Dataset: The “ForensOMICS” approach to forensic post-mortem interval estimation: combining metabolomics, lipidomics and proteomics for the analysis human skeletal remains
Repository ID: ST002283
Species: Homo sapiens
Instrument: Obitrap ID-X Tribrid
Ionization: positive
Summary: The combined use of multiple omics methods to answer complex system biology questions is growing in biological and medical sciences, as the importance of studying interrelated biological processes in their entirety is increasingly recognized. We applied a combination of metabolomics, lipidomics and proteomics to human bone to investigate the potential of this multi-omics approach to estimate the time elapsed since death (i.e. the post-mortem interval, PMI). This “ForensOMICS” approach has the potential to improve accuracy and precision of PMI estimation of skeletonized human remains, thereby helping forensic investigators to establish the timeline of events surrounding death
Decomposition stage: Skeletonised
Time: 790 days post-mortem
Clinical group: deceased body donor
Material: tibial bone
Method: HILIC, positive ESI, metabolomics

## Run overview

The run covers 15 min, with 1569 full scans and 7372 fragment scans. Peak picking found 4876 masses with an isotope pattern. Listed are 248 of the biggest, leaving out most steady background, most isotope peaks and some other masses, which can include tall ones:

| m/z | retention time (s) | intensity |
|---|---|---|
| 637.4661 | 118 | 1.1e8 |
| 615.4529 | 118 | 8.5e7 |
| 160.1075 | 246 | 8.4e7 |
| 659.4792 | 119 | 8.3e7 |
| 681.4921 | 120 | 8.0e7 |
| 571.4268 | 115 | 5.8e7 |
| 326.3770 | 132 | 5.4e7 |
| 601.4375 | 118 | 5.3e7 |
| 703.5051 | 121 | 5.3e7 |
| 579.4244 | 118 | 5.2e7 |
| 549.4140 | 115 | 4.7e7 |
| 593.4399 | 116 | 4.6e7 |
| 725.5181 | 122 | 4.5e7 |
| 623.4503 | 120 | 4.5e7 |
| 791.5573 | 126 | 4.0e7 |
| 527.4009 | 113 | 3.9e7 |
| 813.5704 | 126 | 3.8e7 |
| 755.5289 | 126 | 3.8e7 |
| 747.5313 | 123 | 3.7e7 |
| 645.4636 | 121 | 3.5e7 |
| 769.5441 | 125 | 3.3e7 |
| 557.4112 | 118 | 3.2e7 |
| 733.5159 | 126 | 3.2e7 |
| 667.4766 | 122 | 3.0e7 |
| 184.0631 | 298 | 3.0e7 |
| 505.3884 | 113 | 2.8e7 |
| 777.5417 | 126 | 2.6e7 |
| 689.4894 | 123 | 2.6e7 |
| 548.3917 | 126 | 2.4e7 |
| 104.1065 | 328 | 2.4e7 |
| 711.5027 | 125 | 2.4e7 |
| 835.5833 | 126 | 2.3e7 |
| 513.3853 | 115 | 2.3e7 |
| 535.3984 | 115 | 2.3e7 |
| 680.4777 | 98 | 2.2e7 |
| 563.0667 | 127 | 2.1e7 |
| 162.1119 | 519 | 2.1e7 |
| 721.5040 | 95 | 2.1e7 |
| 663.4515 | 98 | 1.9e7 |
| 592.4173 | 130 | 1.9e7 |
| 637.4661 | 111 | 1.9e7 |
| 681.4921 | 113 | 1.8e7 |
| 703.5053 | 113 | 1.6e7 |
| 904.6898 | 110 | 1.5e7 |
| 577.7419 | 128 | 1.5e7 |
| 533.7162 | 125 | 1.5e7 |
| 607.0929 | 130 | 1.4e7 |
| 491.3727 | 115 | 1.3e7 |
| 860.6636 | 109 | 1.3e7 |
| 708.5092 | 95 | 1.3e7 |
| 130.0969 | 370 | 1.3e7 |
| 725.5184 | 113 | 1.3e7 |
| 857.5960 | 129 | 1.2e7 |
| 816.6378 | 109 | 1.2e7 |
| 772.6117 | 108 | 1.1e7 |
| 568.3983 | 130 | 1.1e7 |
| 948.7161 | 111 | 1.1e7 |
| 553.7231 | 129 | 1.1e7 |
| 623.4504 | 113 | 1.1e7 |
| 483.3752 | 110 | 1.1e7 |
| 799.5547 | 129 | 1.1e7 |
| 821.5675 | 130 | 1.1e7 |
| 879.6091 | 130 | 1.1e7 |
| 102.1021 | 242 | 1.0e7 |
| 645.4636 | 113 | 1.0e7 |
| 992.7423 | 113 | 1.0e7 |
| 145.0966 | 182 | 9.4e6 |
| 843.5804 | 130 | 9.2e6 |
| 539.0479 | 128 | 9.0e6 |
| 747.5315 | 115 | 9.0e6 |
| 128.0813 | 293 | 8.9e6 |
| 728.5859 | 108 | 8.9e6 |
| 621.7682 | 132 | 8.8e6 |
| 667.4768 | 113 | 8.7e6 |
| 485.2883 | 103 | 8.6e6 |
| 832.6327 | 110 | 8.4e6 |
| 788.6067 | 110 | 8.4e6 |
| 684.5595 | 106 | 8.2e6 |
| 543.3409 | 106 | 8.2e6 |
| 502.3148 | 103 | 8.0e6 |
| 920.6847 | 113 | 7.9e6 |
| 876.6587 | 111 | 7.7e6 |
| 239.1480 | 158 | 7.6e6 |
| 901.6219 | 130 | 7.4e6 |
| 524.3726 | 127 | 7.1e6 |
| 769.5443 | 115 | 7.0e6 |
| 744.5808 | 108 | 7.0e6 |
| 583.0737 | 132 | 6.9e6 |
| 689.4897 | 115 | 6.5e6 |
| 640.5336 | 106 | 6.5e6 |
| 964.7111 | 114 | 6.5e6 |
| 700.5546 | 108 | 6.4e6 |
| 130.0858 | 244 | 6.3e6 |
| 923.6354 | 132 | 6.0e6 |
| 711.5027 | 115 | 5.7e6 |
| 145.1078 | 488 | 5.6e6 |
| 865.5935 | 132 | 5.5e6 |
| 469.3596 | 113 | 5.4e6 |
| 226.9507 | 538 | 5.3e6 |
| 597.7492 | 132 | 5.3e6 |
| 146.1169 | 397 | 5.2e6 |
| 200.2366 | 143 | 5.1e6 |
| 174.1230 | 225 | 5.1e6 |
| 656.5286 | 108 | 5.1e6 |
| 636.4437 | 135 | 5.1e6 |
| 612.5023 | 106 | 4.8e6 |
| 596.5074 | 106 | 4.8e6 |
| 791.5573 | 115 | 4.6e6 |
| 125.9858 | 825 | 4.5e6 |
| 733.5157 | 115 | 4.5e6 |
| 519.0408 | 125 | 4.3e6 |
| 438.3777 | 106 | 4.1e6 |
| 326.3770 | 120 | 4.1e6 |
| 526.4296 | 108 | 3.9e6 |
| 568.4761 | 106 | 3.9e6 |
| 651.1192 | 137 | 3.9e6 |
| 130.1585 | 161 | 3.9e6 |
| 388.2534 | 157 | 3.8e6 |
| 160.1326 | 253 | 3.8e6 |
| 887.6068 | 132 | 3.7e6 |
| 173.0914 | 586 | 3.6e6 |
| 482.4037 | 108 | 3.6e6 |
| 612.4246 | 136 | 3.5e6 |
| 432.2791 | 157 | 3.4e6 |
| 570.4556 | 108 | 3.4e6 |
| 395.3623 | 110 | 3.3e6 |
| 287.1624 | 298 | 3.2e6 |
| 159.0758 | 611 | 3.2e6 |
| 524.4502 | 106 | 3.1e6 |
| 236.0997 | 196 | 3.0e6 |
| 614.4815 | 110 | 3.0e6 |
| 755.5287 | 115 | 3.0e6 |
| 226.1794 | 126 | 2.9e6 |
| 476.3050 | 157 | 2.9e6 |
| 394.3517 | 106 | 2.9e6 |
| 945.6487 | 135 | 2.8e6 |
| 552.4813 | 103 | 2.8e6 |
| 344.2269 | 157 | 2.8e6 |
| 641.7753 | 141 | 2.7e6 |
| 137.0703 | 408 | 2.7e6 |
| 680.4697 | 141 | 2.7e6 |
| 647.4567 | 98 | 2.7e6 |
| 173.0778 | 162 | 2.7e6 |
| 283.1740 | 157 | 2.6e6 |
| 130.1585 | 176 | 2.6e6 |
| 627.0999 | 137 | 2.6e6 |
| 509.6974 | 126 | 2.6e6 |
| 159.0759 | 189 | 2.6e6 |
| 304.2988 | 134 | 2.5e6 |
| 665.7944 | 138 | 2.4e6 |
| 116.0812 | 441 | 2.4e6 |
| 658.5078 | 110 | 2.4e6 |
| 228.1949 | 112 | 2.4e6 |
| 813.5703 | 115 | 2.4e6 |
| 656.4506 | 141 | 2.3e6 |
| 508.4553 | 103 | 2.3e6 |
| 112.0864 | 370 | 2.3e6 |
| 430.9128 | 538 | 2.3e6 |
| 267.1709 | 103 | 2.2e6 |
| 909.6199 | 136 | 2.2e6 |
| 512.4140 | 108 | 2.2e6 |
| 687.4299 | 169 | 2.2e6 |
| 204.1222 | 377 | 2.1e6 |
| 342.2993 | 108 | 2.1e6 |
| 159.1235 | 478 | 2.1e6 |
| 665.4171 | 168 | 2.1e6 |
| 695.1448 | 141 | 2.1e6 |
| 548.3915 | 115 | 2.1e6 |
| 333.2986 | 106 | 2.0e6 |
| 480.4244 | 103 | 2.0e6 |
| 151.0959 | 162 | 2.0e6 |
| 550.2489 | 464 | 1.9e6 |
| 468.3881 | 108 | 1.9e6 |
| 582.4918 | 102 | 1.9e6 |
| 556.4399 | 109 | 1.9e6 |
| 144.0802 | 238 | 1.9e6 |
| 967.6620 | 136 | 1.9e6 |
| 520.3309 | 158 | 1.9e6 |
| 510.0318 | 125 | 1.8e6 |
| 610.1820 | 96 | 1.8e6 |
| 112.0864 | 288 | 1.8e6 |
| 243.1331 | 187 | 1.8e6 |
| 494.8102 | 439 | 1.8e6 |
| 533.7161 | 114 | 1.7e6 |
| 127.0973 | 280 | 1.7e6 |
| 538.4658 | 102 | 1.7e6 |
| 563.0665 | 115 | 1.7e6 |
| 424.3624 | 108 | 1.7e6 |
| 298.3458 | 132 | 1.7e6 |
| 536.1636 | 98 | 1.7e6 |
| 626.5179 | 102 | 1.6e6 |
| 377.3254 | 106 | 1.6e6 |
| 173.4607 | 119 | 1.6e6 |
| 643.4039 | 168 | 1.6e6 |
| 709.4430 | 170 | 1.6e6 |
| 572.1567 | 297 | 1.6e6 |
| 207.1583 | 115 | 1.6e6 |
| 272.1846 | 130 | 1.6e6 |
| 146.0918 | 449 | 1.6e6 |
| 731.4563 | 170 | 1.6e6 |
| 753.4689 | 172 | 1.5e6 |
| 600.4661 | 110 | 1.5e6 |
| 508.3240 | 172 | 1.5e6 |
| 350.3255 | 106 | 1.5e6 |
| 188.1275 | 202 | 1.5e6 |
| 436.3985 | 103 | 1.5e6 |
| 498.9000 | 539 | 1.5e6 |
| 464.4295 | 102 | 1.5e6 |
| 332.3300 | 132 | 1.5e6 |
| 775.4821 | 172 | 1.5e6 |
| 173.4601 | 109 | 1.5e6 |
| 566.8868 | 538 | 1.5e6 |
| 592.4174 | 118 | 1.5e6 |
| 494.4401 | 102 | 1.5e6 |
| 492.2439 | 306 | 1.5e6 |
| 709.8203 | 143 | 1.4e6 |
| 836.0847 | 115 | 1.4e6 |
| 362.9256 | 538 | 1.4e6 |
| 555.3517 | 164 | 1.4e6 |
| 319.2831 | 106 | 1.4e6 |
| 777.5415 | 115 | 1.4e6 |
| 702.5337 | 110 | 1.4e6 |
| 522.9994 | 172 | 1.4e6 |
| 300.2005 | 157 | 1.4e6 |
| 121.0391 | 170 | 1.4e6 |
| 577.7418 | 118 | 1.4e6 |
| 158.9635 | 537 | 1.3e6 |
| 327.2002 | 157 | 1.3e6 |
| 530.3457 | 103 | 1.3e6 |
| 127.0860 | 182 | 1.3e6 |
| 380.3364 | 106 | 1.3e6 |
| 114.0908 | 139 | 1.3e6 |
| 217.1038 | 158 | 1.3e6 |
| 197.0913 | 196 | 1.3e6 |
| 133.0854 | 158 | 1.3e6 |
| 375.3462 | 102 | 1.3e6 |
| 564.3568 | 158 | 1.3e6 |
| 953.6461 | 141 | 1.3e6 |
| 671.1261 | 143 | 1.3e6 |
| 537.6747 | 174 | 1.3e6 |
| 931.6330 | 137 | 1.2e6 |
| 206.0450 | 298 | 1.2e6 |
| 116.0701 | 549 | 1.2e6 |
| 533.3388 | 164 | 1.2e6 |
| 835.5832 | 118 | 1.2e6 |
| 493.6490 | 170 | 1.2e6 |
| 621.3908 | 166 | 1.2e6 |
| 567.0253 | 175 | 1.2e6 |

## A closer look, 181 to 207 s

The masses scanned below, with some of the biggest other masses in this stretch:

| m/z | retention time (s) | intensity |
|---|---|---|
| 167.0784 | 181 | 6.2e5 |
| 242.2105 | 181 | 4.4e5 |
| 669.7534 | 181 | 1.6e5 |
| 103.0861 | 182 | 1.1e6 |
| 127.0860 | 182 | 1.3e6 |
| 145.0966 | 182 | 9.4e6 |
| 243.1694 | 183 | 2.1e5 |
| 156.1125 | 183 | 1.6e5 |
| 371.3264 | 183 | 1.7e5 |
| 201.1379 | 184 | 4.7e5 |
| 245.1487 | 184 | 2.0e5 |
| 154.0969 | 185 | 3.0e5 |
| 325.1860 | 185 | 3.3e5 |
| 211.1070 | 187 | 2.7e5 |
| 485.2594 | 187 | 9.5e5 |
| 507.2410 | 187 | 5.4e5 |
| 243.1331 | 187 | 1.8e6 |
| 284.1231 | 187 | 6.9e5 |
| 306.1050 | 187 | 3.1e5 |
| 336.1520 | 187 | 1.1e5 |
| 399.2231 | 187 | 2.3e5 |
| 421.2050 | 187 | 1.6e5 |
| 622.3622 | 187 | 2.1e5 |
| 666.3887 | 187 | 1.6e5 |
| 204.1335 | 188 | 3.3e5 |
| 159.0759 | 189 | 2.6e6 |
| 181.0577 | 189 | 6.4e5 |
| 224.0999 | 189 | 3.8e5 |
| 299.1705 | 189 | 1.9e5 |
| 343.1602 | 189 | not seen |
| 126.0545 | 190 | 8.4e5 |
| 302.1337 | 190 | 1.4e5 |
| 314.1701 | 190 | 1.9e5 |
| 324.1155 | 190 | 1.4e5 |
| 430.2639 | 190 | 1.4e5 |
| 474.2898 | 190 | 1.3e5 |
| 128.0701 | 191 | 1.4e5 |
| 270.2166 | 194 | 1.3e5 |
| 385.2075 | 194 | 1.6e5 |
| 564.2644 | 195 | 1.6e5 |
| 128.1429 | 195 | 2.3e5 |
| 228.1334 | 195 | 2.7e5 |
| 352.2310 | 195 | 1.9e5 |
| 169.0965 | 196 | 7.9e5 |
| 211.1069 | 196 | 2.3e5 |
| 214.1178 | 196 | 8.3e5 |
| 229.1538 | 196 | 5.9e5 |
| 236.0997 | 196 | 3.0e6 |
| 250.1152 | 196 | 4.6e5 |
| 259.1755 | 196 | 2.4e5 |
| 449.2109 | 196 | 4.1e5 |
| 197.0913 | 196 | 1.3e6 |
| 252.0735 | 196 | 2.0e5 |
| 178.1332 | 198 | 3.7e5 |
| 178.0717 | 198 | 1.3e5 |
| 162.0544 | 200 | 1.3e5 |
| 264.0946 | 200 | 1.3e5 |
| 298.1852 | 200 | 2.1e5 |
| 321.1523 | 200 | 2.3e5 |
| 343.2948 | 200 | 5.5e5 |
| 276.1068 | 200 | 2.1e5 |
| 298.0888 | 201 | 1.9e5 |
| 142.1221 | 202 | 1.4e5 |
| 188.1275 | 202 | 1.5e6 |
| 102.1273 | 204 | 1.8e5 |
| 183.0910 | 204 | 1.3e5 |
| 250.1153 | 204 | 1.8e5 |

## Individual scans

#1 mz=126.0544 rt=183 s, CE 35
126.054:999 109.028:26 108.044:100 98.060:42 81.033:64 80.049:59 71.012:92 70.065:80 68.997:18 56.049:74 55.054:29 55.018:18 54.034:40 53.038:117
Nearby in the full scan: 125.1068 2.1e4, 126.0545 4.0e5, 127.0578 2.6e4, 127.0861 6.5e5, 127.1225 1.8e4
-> Composition C6H8NO2+; not identified further. (p = 1.00).
Fragment ions: 53.038 C4H5+ (C2H3NO2 lost); 54.034 C3H4N+ (C3H4O2 lost); 55.018 C3H3O+ (C3H5NO lost); 55.054 C4H7+ (C2HNO2 lost); 56.049 C3H6N+ (C3H2O2 lost); 68.997 C3HO2+ (C3H7N lost); 70.065 C4H8N+ (C2O2 lost); 71.012 C3H3O2+ (C3H5N lost); 80.049 C5H6N+ (CH2O2 lost); 81.033 C5H5O+ (CH3NO lost); 98.060 C5H8NO+ (CO lost); 108.044 C6H6NO+ (H2O lost); 109.028 C6H5O2+ (NH3 lost); 126.054 C6H8NO2+ (precursor)

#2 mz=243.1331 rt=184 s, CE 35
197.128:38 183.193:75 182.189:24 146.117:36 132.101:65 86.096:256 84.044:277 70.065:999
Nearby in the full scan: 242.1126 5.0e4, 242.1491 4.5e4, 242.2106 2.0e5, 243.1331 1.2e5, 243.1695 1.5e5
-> Composition C11H19N2O4+; not identified further. This scan alone may not settle the call. (p = 0.97) The spectrum may be mixed.
Fragment ions: 70.065 C4H8N+; 84.044 C4H6NO+; 86.096 C5H12N+; 132.101 C6H14NO2+
Chance of each structure for C11H18N2O4 [M+H]+: CC(C)CC1NC(=O)C(CCC(=O)O)NC1=O (0.06); Pyroglutamylleucine, CC(C)CC(NC(=O)C1CCC(=O)N1)C(=O)O (0.05); something else (0.89)

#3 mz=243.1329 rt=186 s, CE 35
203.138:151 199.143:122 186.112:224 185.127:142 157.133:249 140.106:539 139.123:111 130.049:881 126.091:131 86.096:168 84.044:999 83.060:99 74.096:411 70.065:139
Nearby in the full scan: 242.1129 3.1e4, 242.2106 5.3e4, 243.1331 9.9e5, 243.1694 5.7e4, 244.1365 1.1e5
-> Composition C11H19N2O4+; not identified further. (p = 0.99). Class: Carboxylic acids and derivatives.
Fragment ions: 70.065 C4H8N+; 74.096 C4H12N+; 83.060 C4H7N2+; 84.044 C4H6NO+; 86.096 C5H12N+; 126.091 C7H12NO+; 130.049 C5H8NO3+; 139.123 C8H15N2+; 140.106 C8H14NO+; 157.133 C8H17N2O+ (C3H2O3 lost); 185.127 C9H17N2O2+ (C2H2O2 lost); 186.112 C9H16NO3+ (C2H3NO lost); 199.143 C10H19N2O2+ (CO2 lost)

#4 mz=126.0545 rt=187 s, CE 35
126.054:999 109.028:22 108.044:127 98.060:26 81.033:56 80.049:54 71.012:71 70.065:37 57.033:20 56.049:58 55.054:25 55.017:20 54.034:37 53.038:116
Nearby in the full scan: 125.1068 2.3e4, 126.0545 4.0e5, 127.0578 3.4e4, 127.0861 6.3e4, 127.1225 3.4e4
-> Composition C6H8NO2+; not identified further. (p = 1.00).
Fragment ions: 53.038 C4H5+ (C2H3NO2 lost); 54.034 C3H4N+ (C3H4O2 lost); 55.017 C3H3O+ (C3H5NO lost); 55.054 C4H7+ (C2HNO2 lost); 56.049 C3H6N+ (C3H2O2 lost); 57.033 C3H5O+ (C3H3NO lost); 70.065 C4H8N+ (C2O2 lost); 71.012 C3H3O2+ (C3H5N lost); 80.049 C5H6N+ (CH2O2 lost); 81.033 C5H5O+ (CH3NO lost); 98.060 C5H8NO+ (CO lost); 108.044 C6H6NO+ (H2O lost); 109.028 C6H5O2+ (NH3 lost); 126.054 C6H8NO2+ (precursor)

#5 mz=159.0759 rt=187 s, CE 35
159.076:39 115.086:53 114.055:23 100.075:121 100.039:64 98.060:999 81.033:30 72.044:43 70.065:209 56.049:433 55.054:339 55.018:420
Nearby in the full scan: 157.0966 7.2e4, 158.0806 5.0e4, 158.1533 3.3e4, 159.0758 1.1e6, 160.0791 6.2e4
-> Composition C6H11N2O3+; not identified further. (p = 0.99).
Fragment ions: 55.018 C3H3O+; 55.054 C4H7+; 56.049 C3H6N+; 70.065 C4H8N+ (C2H3NO3 lost); 72.044 C3H6NO+ (C3H5NO2 lost); 98.060 C5H8NO+ (CH3NO2 lost); 100.039 C4H6NO2+ (C2H5NO lost); 100.075 C5H10NO+ (CHNO2 lost); 115.086 C5H11N2O+ (CO2 lost); 159.076 C6H11N2O3+ (precursor)
Chance of each structure for C6H10N2O3 [M+H]+: (5-oxopyrrolidin-2-yl)methylcarbamic acid, O=C(O)NCC1CCC(=O)N1 (0.08); 3-(2-oxo-1,3-oxazolidin-5-yl)propanamide, NC(=O)CCC1CNC(=O)O1 (0.05); (6-oxopiperidin-3-yl)carbamic acid, O=C(O)NC1CCC(=O)NC1 (0.03); something else (0.84)

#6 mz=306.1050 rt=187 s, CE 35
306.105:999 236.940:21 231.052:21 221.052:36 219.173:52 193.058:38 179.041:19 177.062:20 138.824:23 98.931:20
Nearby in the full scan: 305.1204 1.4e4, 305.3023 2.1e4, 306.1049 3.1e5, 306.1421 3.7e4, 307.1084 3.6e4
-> Composition C12H17N3NaO5+; not identified further. Another ion of the same compound would help confirm this.

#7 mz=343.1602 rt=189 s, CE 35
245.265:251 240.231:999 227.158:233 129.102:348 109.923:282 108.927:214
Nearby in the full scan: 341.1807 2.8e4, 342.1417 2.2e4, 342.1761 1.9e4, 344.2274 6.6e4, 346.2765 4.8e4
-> Ion formula probably C14H23N4O6+. This scan alone may not settle the call. Some main peaks are unassigned, so the spectrum may be mixed.

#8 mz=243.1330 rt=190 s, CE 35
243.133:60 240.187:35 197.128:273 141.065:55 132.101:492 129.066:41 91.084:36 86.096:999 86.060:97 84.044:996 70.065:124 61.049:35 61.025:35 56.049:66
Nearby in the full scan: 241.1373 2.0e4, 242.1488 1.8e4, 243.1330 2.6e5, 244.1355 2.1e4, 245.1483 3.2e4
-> Composition C11H19N2O4+; not identified further. (p = 1.00). Class: Carboxylic acids and derivatives.
Fragment ions: 56.049 C3H6N+; 70.065 C4H8N+; 84.044 C4H6NO+; 86.060 C4H8NO+; 86.096 C5H12N+; 129.066 C5H9N2O2+; 132.101 C6H14NO2+; 141.065 C6H9N2O2+; 197.128 C10H17N2O2+ (CH2O2 lost); 243.133 C11H19N2O4+ (precursor)

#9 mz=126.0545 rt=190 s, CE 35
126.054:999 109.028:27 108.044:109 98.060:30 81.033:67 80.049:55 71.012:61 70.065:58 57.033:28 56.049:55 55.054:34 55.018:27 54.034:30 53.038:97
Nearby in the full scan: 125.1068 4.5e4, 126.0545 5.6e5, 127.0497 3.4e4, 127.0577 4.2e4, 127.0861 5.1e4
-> Composition C6H8NO2+; not identified further. (p = 1.00).
Fragment ions: 53.038 C4H5+ (C2H3NO2 lost); 54.034 C3H4N+ (C3H4O2 lost); 55.018 C3H3O+ (C3H5NO lost); 55.054 C4H7+ (C2HNO2 lost); 56.049 C3H6N+ (C3H2O2 lost); 57.033 C3H5O+ (C3H3NO lost); 70.065 C4H8N+ (C2O2 lost); 71.012 C3H3O2+ (C3H5N lost); 80.049 C5H6N+ (CH2O2 lost); 81.033 C5H5O+ (CH3NO lost); 98.060 C5H8NO+ (CO lost); 108.044 C6H6NO+ (H2O lost); 109.028 C6H5O2+ (NH3 lost); 126.054 C6H8NO2+ (precursor)

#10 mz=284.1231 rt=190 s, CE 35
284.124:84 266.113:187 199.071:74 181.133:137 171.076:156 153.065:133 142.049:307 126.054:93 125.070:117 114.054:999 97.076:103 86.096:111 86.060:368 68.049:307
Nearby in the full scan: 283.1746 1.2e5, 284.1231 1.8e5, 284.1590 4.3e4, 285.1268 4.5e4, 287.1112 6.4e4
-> Composition C12H18N3O5+; not identified further. (p = 1.00). Class: Carboxylic acids and derivatives.
Fragment ions: 68.049 C4H6N+; 86.060 C4H8NO+; 86.096 C5H12N+; 97.076 C5H9N2+; 114.054 C5H8NO2+; 125.070 C6H9N2O+; 126.054 C6H8NO2+; 142.049 C6H8NO3+; 153.065 C7H9N2O2+; 171.076 C7H11N2O3+; 181.133 C10H17N2O+; 199.071 C8H11N2O4+ (C4H7NO lost); 266.113 C12H16N3O4+ (H2O lost); 284.124 C12H18N3O5+ (precursor)

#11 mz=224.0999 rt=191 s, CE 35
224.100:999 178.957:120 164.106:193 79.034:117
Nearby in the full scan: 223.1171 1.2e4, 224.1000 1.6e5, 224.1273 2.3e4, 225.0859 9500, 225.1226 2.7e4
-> Ion formula probably C8H15N3NaO3+. Another ion of the same compound would help confirm this.

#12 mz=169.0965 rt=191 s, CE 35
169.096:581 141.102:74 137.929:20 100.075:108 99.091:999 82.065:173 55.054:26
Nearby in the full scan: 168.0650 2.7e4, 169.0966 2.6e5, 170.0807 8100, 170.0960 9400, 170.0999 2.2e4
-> Composition C8H13N2O2+; not identified further. (p = 1.00).
Fragment ions: 82.065 C5H8N+ (C3H5NO2 lost); 99.091 C5H11N2+ (C3H2O2 lost); 100.075 C5H10NO+ (C3H3NO lost); 141.102 C7H13N2O+ (CO lost); 169.096 C8H13N2O2+ (precursor)

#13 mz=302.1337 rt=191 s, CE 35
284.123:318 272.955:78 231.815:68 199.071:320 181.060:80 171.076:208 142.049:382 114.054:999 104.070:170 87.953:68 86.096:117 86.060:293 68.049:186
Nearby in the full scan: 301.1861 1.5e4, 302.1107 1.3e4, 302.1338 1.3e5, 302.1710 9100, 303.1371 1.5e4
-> C12H20N3O6+; most likely C12H19N3O6 as [M+H]+. No structure assigned. (p = 0.78). Class: Carboxylic acids and derivatives.
Fragment ions: 68.049 C4H6N+; 86.060 C4H8NO+; 86.096 C5H12N+; 104.070 C4H10NO2+; 114.054 C5H8NO2+; 142.049 C6H8NO3+; 171.076 C7H11N2O3+; 181.060 C8H9N2O3+; 199.071 C8H11N2O4+; 284.123 C12H18N3O5+ (H2O lost)

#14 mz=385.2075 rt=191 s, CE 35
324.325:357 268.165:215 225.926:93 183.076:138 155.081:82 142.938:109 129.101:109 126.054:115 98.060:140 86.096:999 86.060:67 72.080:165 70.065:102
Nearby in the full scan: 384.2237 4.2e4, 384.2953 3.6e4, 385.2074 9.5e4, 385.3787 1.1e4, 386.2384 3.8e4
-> C17H29N4O6+; most likely C17H28N4O6 as [M+H]+. No structure assigned. Another ion of the same compound would help confirm this. (p = 0.71).
Fragment ions: 70.065 C4H8N+; 72.080 C4H10N+; 86.060 C4H8NO+; 86.096 C5H12N+; 98.060 C5H8NO+; 126.054 C6H8NO2+; 129.101 C6H13N2O+; 155.081 C7H11N2O2+; 183.076 C8H11N2O3+; 268.165 C15H24O4+•

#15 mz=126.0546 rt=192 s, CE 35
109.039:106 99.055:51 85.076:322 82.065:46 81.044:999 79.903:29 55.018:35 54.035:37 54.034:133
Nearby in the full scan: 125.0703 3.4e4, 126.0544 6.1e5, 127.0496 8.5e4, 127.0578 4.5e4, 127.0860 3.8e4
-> Composition C6H8NO2+; not identified further. This scan alone may not settle the call. Some main peaks are unassigned, so the spectrum may be mixed.

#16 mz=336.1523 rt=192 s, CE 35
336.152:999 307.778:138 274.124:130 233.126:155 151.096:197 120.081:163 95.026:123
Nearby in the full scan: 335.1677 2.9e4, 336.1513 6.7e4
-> Composition C14H23N3NaO5+; not identified further. Another ion of the same compound would help confirm this.

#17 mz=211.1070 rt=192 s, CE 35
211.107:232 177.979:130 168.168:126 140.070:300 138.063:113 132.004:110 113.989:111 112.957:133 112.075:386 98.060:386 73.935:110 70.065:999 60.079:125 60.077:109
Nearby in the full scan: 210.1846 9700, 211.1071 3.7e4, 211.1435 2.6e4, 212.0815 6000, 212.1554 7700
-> Composition C10H15N2O3+; not identified further. This scan alone may not settle the call. (p = 0.97) The spectrum may be mixed.
Fragment ions: 70.065 C4H8N+; 98.060 C5H8NO+; 112.075 C6H10NO+ (C4H5NO2 lost); 140.070 C7H10NO2+ (C3H5NO lost); 211.107 C10H15N2O3+ (precursor)

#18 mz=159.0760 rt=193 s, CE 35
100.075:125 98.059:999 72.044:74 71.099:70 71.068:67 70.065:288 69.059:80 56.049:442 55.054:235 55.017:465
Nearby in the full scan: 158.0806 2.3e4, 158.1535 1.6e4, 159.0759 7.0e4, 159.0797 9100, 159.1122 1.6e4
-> Composition C6H11N2O3+; not identified further. (p = 0.99).
Fragment ions: 55.017 C3H3O+; 55.054 C4H7+; 56.049 C3H6N+; 70.065 C4H8N+ (C2H3NO3 lost); 72.044 C3H6NO+ (C3H5NO2 lost); 98.059 C5H8NO+ (CH3NO2 lost); 100.075 C5H10NO+ (CHNO2 lost)
Chance of each structure for C6H10N2O3 [M+H]+: (5-oxopyrrolidin-2-yl)methylcarbamic acid, O=C(O)NCC1CCC(=O)N1 (0.08); 3-(2-oxo-1,3-oxazolidin-5-yl)propanamide, NC(=O)CCC1CNC(=O)O1 (0.05); (6-oxopiperidin-3-yl)carbamic acid, O=C(O)NC1CCC(=O)NC1 (0.03); something else (0.84)

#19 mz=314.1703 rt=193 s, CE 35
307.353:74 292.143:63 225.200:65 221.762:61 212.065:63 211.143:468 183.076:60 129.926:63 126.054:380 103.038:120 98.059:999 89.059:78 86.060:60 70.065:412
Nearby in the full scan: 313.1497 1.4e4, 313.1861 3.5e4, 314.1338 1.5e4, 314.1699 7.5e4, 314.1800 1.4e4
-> C14H24N3O5+; most likely C14H23N3O5 as [M+H]+. No structure assigned. (p = 0.96).
Fragment ions: 70.065 C4H8N+; 86.060 C4H8NO+; 89.059 C4H9O2+; 98.059 C5H8NO+; 103.038 C4H7O3+; 126.054 C6H8NO2+; 183.076 C8H11N2O3+; 211.143 C11H19N2O2+; 212.065 C8H10N3O4+
Chance of each structure for C14H23N3O5 [M+H]+: CC(C)CC(NC(=O)C1CCCN1C=O)C(=O)NCC(=O)O (in silico) (0.08); CCC(C)C(NC(=O)C1CCCN1C=O)C(=O)NCC(=O)O (in silico) (0.08); something else (0.84)

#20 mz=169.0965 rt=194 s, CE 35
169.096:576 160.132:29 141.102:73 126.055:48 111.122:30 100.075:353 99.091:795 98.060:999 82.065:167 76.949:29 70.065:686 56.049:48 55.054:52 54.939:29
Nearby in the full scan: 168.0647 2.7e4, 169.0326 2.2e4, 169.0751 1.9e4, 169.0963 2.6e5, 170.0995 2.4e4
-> Composition C8H13N2O2+; not identified further. (p = 1.00).
Fragment ions: 55.054 C4H7+; 56.049 C3H6N+; 70.065 C4H8N+ (C4H5NO2 lost); 82.065 C5H8N+ (C3H5NO2 lost); 98.060 C5H8NO+ (C3H5NO lost); 99.091 C5H11N2+ (C3H2O2 lost); 100.075 C5H10NO+ (C3H3NO lost); 126.055 C6H8NO2+ (C2H5N lost); 141.102 C7H13N2O+ (CO lost); 169.096 C8H13N2O2+ (precursor)

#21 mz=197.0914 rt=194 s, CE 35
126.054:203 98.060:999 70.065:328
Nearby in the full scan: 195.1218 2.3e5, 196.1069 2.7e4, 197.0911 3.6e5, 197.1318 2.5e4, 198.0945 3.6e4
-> Composition C9H13N2O3+; not identified further. (p = 0.99).
Fragment ions: 70.065 C4H8N+; 98.060 C5H8NO+ (C4H5NO2 lost); 126.054 C6H8NO2+ (C3H5NO lost)
Chance of each structure for C9H14N2O4 [M+H-H2O]+: 2-[[2-(2-oxopyrrolidin-1-yl)acetyl]amino]propanoic acid, CC(NC(=O)CN1CCCC1=O)C(=O)O (0.23); something else (0.77)

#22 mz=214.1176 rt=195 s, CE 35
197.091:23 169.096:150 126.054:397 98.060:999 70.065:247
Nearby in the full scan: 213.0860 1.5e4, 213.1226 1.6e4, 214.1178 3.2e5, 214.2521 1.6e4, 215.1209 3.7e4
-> C9H16N3O3+; most likely C9H15N3O3 as [M+H]+. No structure assigned. (p = 0.91). Class: Carboxylic acids and derivatives.
Fragment ions: 70.065 C4H8N+; 98.060 C5H8NO+; 126.054 C6H8NO2+ (C3H8N2O lost); 169.096 C8H13N2O2+ (CH3NO lost)
Chance of each structure for C9H15N3O3 [M+H]+: CC(NC(=O)C1CCCN1C=O)C(N)=O (in silico) (0.13); 2-[[2-(2-oxopyrrolidin-1-yl)acetyl]amino]propanamide, CC(NC(=O)CN1CCCC1=O)C(N)=O (0.08); something else (0.79)

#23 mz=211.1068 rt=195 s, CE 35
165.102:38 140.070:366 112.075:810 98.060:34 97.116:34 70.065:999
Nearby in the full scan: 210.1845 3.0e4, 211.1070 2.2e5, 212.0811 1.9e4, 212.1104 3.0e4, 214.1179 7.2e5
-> Composition C10H15N2O3+; not identified further. (p = 0.99). Class: Carboxylic acids and derivatives.
Fragment ions: 70.065 C4H8N+; 112.075 C6H10NO+ (C4H5NO2 lost); 140.070 C7H10NO2+ (C3H5NO lost)
Chance of each structure for C10H16N2O4 [M+H-H2O]+: CC(=O)N1CCCC1C(=O)NC(C)C(=O)O (in silico) (0.15); something else (0.85)

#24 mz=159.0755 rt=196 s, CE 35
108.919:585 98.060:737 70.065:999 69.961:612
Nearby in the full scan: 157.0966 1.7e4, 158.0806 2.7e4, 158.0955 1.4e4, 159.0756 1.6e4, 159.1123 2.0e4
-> C6H11N2O3+; most likely C6H10N2O3 as [M+H]+. No structure assigned. (p = 0.77) The spectrum may be mixed.
Fragment ions: 70.065 C4H8N+ (C2H3NO3 lost); 98.060 C5H8NO+ (CH3NO2 lost)

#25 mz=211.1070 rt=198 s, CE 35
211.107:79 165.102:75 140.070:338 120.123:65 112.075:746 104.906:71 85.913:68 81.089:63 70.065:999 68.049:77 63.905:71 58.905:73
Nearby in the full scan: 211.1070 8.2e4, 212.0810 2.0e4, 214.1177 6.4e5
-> Composition C10H15N2O3+; not identified further. (p = 0.99). Class: Carboxylic acids and derivatives.
Fragment ions: 68.049 C4H6N+; 70.065 C4H8N+; 112.075 C6H10NO+ (C4H5NO2 lost); 140.070 C7H10NO2+ (C3H5NO lost); 165.102 C9H13N2O+ (CH2O2 lost); 211.107 C10H15N2O3+ (precursor)
Chance of each structure for C10H16N2O4 [M+H-H2O]+: CC(=O)N1CCCC1C(=O)NC(C)C(=O)O (in silico) (0.15); something else (0.85)

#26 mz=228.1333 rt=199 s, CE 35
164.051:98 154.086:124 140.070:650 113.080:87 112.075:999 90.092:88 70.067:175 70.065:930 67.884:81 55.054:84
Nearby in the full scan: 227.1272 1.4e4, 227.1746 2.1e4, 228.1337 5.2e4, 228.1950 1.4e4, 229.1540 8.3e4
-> C10H18N3O3+; most likely C10H17N3O3 as [M+H]+. No structure assigned. (p = 0.96). Class: Carboxylic acids and derivatives.
Fragment ions: 55.054 C4H7+; 70.065 C4H8N+; 90.092 C4H12NO+; 112.075 C6H10NO+; 140.070 C7H10NO2+ (C3H8N2O lost); 154.086 C8H12NO2+ (C2H6N2O lost)
Chance of each structure for C10H17N3O3 [M+H]+: CC(=O)N1CCCC1C(=O)NC(C)C(N)=O (in silico) (0.16); something else (0.84)

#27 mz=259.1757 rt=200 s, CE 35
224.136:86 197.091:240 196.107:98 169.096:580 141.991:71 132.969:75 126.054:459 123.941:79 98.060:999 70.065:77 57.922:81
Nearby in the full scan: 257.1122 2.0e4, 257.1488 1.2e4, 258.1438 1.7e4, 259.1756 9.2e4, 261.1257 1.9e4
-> Ion formula probably C11H23N4O3+. (p = 0.77). Class: Carboxylic acids and derivatives.
Fragment ions: 70.065 C4H8N+; 98.060 C5H8NO+; 126.054 C6H8NO2+; 169.096 C8H13N2O2+ (C3H10N2O lost); 196.107 C9H14N3O2+

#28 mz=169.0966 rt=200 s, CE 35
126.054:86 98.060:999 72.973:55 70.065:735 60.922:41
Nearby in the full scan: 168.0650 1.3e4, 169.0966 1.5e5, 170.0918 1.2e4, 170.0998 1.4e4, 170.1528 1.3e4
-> Appears at about the same time as scan 22, which has this ion among its fragments, so it may be a piece broken off in the ion source. From this scan alone: Composition C8H13N2O2+; not identified further. (p = 1.00).
Fragment ions: 70.065 C4H8N+ (C4H5NO2 lost); 98.060 C5H8NO+ (C3H5NO lost); 126.054 C6H8NO2+ (C2H5N lost)

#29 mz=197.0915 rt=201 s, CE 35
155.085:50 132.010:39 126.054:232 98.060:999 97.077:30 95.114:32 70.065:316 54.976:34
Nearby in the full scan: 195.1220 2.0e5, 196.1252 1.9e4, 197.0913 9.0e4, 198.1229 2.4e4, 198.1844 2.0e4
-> Appears at about the same time as scan 22, and together they fit one molecule, C9H15N3O3, as [M+H]+ there and [M+H-NH3]+ here. So this ion is probably C9H13N2O3+.
Fragment ions: 70.065 C4H8N+; 98.060 C5H8NO+ (C4H5NO2 lost); 126.054 C6H8NO2+ (C3H5NO lost)
Chance of each structure for C9H14N2O4 [M+H-H2O]+: 2-[[2-(2-oxopyrrolidin-1-yl)acetyl]amino]propanoic acid, CC(NC(=O)CN1CCCC1=O)C(=O)O (0.23); something else (0.77)

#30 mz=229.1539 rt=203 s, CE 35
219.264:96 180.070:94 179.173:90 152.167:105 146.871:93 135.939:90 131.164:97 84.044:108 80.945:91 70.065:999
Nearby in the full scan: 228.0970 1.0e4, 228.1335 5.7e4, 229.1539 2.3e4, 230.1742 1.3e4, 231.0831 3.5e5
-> Ion formula probably C11H21N2O3+. (p = 0.68).
Fragment ions: 70.065 C4H8N+; 84.044 C4H6NO+
Chance of each structure for C11H20N2O3 [M+H]+: Pro-ile, CCC(C)C(NC(=O)C1CCCN1)C(=O)O (0.14); something else (0.86)

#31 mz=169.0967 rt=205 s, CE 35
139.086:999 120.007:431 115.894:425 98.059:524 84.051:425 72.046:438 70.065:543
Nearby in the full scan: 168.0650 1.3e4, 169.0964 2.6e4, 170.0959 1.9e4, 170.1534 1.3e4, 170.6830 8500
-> Appears at about the same time as scan 22, which has this ion among its fragments, so it may be a piece formed before the scan. Without that clue: Ion formula probably C8H13N2O2+. (p = 0.86).
Fragment ions: 70.065 C4H8N+ (C4H5NO2 lost); 98.059 C5H8NO+ (C3H5NO lost); 139.086 C7H11N2O+ (CH2O lost)
Chance of each structure for C8H12N2O2 [M+H]+: Cyclo(-Ala-Pro), CC1N=C(O)C2CCCN2C1=O (0.20); something else (0.80)

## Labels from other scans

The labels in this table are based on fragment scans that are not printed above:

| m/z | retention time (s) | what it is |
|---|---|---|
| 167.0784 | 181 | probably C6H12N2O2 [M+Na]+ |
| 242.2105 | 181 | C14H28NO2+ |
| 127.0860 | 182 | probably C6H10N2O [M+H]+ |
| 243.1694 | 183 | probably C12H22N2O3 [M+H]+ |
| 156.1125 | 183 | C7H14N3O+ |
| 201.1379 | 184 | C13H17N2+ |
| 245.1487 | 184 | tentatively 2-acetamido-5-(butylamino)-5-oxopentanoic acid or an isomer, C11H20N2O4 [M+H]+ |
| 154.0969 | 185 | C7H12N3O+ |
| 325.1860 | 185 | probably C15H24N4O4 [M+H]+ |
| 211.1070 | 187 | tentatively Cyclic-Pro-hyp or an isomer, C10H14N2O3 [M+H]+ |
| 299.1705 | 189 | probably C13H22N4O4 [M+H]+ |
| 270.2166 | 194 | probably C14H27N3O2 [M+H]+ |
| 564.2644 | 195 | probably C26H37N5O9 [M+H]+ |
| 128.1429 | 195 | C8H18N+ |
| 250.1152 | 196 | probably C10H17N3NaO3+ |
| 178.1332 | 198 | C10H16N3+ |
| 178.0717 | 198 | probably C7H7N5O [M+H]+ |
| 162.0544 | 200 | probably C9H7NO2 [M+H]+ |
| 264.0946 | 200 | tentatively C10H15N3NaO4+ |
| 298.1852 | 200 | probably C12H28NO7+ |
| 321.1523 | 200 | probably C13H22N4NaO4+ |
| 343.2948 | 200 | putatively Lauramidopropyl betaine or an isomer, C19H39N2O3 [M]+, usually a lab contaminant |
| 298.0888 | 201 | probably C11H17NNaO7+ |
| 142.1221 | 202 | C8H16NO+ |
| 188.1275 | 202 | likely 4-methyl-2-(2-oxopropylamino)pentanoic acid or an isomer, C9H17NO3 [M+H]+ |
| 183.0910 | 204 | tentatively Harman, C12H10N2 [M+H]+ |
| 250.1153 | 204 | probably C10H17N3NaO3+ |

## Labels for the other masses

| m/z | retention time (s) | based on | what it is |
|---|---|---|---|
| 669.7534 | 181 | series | likely a PEG-type polymer or detergent, one of a series with steps of C2H4O |
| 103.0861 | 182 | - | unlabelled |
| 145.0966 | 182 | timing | probably [M+H]+ of the molecule that gives 167.0784 (C6H12N2O2) |
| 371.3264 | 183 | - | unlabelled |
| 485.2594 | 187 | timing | probably [2M+H]+ of the molecule that gives 243.1331 (C11H18N2O4) |
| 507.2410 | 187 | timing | probably [2M+Na]+ of the molecule that gives 243.1331 (C11H18N2O4) |
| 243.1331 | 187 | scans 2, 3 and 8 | probably C11H19N2O4+ (the spectrum may be mixed), which with 485.2594 and 507.2410 fits [M+H]+ of C11H18N2O4 |
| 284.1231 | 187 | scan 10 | C12H18N3O5+ |
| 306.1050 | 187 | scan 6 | probably C12H17N3NaO5+ |
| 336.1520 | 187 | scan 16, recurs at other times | probably C14H23N3NaO5+ (perhaps background, or a peak's tail) |
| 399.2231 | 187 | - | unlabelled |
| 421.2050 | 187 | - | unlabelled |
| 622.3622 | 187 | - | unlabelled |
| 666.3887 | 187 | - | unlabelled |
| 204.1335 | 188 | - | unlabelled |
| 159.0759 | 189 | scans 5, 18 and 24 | probably C6H10N2O3 [M+H]+ (the spectrum may be mixed) |
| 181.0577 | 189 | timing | probably [M+Na]+ of the molecule that gives 159.0759 (C6H10N2O3) |
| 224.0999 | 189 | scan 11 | tentatively C8H15N3NaO3+ |
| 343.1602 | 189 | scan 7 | tentatively C14H23N4O6+ (the spectrum may be mixed) (not in the survey scan, so doubtful) |
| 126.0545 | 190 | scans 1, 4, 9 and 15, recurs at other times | C6H8NO2+ (perhaps background, or a peak's tail) |
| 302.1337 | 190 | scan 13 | probably C12H19N3O6 [M+H]+ |
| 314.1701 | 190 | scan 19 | probably C14H23N3O5 [M+H]+ |
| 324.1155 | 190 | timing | probably [M+Na]+ of the molecule that gives 302.1337 (C12H19N3O6) |
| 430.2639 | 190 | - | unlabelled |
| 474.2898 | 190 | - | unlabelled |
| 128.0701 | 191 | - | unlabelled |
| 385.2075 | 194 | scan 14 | probably C17H28N4O6 [M+H]+ |
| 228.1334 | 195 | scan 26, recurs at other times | probably C10H17N3O3 [M+H]+ (perhaps background, or a peak's tail) |
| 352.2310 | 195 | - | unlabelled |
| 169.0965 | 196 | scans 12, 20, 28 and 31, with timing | C8H13N2O2+, probably an in-source fragment of the molecule that gives 214.1178 (C9H15N3O3) |
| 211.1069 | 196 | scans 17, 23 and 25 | probably C10H15N2O3+ (the spectrum may be mixed) |
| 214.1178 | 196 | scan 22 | probably C9H15N3O3 [M+H]+ |
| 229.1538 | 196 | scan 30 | tentatively C11H21N2O3+ |
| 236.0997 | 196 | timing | probably [M+Na]+ of the molecule that gives 214.1178 (C9H15N3O3) |
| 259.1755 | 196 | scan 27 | tentatively C11H23N4O3+ |
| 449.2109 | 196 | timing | probably [2M+Na]+ of the molecule that gives 214.1178 (C9H15N3O3) |
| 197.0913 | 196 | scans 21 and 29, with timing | probably [M+H-NH3]+ of the molecule that gives 214.1178 (C9H15N3O3) |
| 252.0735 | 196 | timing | probably [M+K]+ of the molecule that gives 214.1178 (C9H15N3O3) |
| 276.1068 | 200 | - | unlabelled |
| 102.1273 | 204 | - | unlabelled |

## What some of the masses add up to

- At 181 s, 2 masses probably come from one molecule, C6H12N2O2: 167.0784 [M+Na]+ and 145.0966 [M+H]+.
- At 187 s, 3 masses probably come from one molecule, C11H18N2O4: 243.1331 [M+H]+, 485.2594 [2M+H]+ and 507.2410 [2M+Na]+.
- At 189 s, 2 masses probably come from one molecule, C6H10N2O3: 159.0759 [M+H]+ and 181.0577 [M+Na]+.
- At 190 s, 2 masses probably come from one molecule, C12H19N3O6: 302.1337 [M+H]+ and 324.1155 [M+Na]+.
- At 196 s, 6 masses probably come from one molecule, C9H15N3O3: 214.1178 [M+H]+, 236.0997 [M+Na]+, 252.0735 [M+K]+, 449.2109 [2M+Na]+, 197.0913 [M+H-NH3]+ and 169.0965 fragment.